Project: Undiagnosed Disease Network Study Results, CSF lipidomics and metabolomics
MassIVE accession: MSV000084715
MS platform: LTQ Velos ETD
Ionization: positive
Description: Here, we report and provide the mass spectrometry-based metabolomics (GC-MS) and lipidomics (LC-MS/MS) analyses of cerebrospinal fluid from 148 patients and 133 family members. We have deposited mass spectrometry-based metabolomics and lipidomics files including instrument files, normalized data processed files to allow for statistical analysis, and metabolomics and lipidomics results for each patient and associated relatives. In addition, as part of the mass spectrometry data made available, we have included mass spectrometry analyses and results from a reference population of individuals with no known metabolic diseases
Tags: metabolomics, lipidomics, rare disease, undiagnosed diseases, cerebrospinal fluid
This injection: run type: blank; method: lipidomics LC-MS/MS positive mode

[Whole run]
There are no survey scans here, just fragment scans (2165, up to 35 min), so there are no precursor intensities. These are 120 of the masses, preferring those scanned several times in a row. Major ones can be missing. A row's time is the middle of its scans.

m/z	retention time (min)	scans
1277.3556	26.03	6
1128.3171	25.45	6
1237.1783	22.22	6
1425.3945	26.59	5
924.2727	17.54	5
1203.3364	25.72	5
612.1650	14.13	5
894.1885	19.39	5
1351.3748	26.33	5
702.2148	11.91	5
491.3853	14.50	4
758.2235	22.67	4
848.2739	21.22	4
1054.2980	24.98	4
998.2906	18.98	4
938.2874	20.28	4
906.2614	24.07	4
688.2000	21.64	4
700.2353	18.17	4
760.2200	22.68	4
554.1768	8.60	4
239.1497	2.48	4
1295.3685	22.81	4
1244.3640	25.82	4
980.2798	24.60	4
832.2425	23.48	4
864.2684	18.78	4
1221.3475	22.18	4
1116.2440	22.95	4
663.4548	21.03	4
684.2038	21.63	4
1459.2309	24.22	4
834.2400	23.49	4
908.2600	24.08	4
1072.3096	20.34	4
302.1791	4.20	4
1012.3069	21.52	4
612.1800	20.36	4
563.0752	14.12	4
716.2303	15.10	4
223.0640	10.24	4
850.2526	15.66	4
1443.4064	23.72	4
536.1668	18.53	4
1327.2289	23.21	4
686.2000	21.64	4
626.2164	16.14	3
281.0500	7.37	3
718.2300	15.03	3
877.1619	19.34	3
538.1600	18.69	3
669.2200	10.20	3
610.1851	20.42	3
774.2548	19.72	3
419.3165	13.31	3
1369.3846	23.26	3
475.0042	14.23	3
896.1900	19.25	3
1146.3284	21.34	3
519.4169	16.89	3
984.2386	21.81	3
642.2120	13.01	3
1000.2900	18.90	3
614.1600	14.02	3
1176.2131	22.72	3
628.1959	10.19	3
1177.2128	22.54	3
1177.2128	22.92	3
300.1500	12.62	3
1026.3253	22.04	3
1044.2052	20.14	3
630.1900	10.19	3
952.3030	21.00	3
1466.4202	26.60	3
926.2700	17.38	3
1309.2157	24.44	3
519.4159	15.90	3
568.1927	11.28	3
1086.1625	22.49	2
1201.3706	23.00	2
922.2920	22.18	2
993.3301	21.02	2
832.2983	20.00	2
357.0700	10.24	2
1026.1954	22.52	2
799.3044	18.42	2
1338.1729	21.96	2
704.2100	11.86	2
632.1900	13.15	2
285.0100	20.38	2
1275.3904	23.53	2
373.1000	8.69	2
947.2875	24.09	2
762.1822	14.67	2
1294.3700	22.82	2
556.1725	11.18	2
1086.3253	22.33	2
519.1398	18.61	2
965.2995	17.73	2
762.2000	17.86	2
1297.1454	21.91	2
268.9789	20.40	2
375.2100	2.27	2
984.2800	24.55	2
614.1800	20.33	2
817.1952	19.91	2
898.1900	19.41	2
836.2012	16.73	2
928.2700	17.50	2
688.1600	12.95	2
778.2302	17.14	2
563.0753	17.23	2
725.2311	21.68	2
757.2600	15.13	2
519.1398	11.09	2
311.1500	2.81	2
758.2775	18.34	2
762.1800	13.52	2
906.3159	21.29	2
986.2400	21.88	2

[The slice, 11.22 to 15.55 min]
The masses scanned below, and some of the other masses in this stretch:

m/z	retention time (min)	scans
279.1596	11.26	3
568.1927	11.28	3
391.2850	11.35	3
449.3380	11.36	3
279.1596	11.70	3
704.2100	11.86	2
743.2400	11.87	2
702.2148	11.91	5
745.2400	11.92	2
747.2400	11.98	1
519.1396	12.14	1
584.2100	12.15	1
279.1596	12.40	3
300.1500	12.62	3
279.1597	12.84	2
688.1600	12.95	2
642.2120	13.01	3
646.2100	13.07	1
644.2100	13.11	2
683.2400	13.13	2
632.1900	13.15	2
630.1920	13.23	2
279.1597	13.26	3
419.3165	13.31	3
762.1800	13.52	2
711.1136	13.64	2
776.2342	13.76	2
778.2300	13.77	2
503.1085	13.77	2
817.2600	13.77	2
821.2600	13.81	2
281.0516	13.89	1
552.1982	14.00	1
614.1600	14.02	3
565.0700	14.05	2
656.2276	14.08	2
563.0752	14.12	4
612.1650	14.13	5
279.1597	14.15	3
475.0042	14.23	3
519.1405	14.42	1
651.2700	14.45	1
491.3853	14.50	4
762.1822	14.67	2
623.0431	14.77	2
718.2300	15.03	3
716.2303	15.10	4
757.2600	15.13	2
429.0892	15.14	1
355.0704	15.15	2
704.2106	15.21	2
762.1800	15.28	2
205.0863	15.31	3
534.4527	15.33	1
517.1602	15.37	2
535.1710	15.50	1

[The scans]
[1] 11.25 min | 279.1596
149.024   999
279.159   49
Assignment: Likely formula C16H22O4 ([M+H]+, ion C16H23O4+). Likely class: Benzene and substituted derivatives.
Fragment ions: 279.159: C16H23O4+ (precursor); 149.024: C8H5O3+
Possible structures for C16H22O4 [M+H]+ (probability): Octyl hydrogen phthalate, CCCCCCCCOC(=O)c1ccccc1C(=O)O, p=15%; Diisobutyl phthalate, CC(C)COC(=O)c1ccccc1C(=O)OCC(C)C, p=6%; Dibutyl phthalate, CCCCOC(=O)c1ccccc1C(=O)OCCCC, p=6%; not listed, p=73%

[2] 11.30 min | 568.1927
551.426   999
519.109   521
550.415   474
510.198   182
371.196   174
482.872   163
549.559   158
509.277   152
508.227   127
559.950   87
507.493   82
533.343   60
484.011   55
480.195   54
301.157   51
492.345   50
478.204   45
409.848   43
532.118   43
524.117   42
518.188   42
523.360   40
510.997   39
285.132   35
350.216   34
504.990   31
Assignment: Reads as siloxane background ion. A better scan would help confirm this.

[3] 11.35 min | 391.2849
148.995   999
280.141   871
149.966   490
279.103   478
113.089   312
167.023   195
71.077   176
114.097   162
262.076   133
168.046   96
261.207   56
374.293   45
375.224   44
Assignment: Ion formula probably C24H39O4+. A better scan would help confirm this. Some main peaks are unassigned, so the spectrum may be mixed.

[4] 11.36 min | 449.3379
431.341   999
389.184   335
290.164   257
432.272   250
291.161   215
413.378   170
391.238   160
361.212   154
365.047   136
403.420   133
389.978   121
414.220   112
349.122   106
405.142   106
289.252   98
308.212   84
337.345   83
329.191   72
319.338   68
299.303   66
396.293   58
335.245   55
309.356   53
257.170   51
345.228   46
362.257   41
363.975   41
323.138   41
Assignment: Ion formula probably C26H45N2O4+. A better scan would help confirm this. Some main peaks are unassigned, so the spectrum may be mixed.

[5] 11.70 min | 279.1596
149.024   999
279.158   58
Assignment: Likely formula C16H22O4 ([M+H]+, ion C16H23O4+). Likely class: Benzene and substituted derivatives.
Fragment ions: 279.158: C16H23O4+ (precursor); 149.024: C8H5O3+
Possible structures for C16H22O4 [M+H]+ (probability): Dibutyl phthalate, CCCCOC(=O)c1ccccc1C(=O)OCCCC, p=29%; Octyl hydrogen phthalate, CCCCCCCCOC(=O)c1ccccc1C(=O)O, p=6%; Diisobutyl phthalate, CC(C)COC(=O)c1ccccc1C(=O)OCC(C)C, p=5%; not listed, p=60%

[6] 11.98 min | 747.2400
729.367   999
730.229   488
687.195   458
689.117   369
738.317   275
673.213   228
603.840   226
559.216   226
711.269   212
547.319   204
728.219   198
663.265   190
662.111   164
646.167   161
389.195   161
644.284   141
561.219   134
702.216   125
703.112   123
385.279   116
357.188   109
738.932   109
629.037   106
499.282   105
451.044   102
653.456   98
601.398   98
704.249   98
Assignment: Mass differences fit HCl to 711.269, CH3NO to 702.216.

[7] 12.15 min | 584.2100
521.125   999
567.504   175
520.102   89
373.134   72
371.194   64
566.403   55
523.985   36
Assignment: Tentative formulas, best first: C28H35NNaO11+, score 0.13.

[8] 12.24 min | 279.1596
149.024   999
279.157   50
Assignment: Likely formula C16H22O4 ([M+H]+, ion C16H23O4+). Likely class: Benzene and substituted derivatives.
Fragment ions: 279.157: C16H23O4+ (precursor); 149.024: C8H5O3+
Possible structures for C16H22O4 [M+H]+ (probability): Octyl hydrogen phthalate, CCCCCCCCOC(=O)c1ccccc1C(=O)O, p=15%; Diisobutyl phthalate, CC(C)COC(=O)c1ccccc1C(=O)OCC(C)C, p=6%; Dibutyl phthalate, CCCCOC(=O)c1ccccc1C(=O)OCCCC, p=6%; not listed, p=73%

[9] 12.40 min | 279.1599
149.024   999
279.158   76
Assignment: Likely formula C16H22O4 ([M+H]+, ion C16H23O4+). Likely class: Benzene and substituted derivatives.
Fragment ions: 279.158: C16H23O4+ (precursor); 149.024: C8H5O3+

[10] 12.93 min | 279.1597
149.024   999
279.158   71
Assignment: Likely formula C16H22O4 ([M+H]+, ion C16H23O4+). Likely class: Benzene and substituted derivatives.
Fragment ions: 279.158: C16H23O4+ (precursor); 149.024: C8H5O3+
Possible structures for C16H22O4 [M+H]+ (probability): Dibutyl phthalate, CCCCOC(=O)c1ccccc1C(=O)OCCCC, p=29%; Diisobutyl phthalate, CC(C)COC(=O)c1ccccc1C(=O)OCC(C)C, p=7%; Octyl hydrogen phthalate, CCCCCCCCOC(=O)c1ccccc1C(=O)O, p=6%; not listed, p=58%

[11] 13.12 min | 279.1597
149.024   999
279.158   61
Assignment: Likely formula C16H22O4 ([M+H]+, ion C16H23O4+). Likely class: Benzene and substituted derivatives.
Fragment ions: 279.158: C16H23O4+ (precursor); 149.024: C8H5O3+
Possible structures for C16H22O4 [M+H]+ (probability): Dibutyl phthalate, CCCCOC(=O)c1ccccc1C(=O)OCCCC, p=29%; Diisobutyl phthalate, CC(C)COC(=O)c1ccccc1C(=O)OCC(C)C, p=6%; Octyl hydrogen phthalate, CCCCCCCCOC(=O)c1ccccc1C(=O)O, p=6%; not listed, p=59%

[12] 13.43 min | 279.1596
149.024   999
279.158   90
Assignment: Likely formula C16H22O4 ([M+H]+, ion C16H23O4+). Likely class: Benzene and substituted derivatives.
Fragment ions: 279.158: C16H23O4+ (precursor); 149.024: C8H5O3+
Possible structures for C16H22O4 [M+H]+ (probability): Dibutyl phthalate, CCCCOC(=O)c1ccccc1C(=O)OCCCC, p=29%; Diisobutyl phthalate, CC(C)COC(=O)c1ccccc1C(=O)OCC(C)C, p=7%; Octyl hydrogen phthalate, CCCCCCCCOC(=O)c1ccccc1C(=O)O, p=6%; not listed, p=58%

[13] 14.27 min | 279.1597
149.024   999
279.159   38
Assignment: Likely formula C16H22O4 ([M+H]+, ion C16H23O4+). Likely class: Benzene and substituted derivatives.
Fragment ions: 279.159: C16H23O4+ (precursor); 149.024: C8H5O3+
Possible structures for C16H22O4 [M+H]+ (probability): Dibutyl phthalate, CCCCOC(=O)c1ccccc1C(=O)OCCCC, p=29%; Diisobutyl phthalate, CC(C)COC(=O)c1ccccc1C(=O)OCC(C)C, p=7%; Octyl hydrogen phthalate, CCCCCCCCOC(=O)c1ccccc1C(=O)O, p=5%; not listed, p=59%

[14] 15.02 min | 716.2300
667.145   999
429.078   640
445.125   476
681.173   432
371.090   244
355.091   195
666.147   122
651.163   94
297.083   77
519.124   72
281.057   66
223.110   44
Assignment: Reads as siloxane background ion. A better scan would help confirm this.

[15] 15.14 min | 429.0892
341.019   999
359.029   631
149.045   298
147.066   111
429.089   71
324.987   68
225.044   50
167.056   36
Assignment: Reads as siloxane background ion.

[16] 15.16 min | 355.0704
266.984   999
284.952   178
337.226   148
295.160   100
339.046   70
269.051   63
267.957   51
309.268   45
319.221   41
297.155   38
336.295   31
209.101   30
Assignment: Reads as siloxane background ion. A better scan would help confirm this.

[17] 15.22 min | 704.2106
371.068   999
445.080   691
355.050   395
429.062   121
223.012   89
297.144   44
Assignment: Reads as siloxane background ion. A better scan would help confirm this.

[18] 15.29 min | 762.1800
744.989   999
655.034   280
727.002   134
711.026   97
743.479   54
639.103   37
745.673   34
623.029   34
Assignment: Reads as siloxane background ion. A better scan would help confirm this.

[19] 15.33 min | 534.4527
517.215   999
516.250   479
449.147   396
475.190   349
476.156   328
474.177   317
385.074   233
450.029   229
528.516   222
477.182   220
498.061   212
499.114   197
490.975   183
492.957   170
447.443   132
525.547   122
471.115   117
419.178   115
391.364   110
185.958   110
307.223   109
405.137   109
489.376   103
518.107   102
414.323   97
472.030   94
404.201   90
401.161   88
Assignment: Ion formula probably C33H60NO4+. A better scan would help confirm this.

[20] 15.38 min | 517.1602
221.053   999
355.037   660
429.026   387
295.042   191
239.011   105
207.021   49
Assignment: Reads as siloxane background ion. A better scan would help confirm this.

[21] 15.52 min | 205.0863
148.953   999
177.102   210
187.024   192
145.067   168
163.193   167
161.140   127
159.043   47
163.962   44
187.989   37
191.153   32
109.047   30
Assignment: Ion formula probably C12H13O3+. A better scan would help confirm this. Some main peaks are unassigned, so the spectrum may be mixed.

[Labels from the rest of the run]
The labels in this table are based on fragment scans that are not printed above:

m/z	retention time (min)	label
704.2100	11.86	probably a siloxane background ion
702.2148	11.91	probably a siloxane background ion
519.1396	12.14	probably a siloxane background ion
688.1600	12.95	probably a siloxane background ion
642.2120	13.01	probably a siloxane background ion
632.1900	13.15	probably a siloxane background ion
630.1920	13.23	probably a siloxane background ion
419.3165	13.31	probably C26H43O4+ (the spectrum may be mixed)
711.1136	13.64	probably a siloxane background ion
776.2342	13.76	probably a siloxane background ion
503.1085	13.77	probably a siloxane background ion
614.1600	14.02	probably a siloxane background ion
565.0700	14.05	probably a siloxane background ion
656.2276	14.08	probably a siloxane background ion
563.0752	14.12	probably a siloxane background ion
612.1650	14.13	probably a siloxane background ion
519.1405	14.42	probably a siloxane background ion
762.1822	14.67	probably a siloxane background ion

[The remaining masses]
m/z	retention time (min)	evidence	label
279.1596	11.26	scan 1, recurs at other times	probably C16H22O4 [M+H]+ (perhaps background, or a peak's tail)
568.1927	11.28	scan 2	probably a siloxane background ion
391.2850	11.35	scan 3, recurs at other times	tentatively C24H39O4+ (the spectrum may be mixed) (perhaps background, or a peak's tail)
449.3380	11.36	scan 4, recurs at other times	tentatively C26H45N2O4+ (the spectrum may be mixed) (perhaps background, or a peak's tail)
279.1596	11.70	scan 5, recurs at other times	probably C16H22O4 [M+H]+ (perhaps background, or a peak's tail)
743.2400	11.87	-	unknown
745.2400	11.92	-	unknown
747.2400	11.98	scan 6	unknown
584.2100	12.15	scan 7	unknown
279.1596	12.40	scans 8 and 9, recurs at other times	probably C16H22O4 [M+H]+ (perhaps background, or a peak's tail)
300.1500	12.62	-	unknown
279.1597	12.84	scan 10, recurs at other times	probably C16H22O4 [M+H]+ (perhaps background, or a peak's tail)
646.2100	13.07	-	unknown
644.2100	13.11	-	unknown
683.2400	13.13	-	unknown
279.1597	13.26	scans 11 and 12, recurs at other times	probably C16H22O4 [M+H]+ (perhaps background, or a peak's tail)
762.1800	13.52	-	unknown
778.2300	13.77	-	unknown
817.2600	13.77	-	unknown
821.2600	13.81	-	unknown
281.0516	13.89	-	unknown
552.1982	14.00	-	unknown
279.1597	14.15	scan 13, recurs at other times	probably C16H22O4 [M+H]+ (perhaps background, or a peak's tail)
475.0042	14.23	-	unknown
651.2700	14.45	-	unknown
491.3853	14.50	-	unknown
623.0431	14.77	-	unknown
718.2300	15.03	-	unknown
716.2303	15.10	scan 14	probably a siloxane background ion
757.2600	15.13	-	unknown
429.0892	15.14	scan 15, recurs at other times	probably a siloxane background ion (perhaps background, or a peak's tail)
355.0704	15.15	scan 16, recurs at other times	probably a siloxane background ion (perhaps background, or a peak's tail)
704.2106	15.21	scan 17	probably a siloxane background ion
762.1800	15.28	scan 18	probably a siloxane background ion
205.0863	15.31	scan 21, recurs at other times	tentatively C12H13O3+ (the spectrum may be mixed) (perhaps background, or a peak's tail)
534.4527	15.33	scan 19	tentatively C33H60NO4+
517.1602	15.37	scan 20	probably a siloxane background ion
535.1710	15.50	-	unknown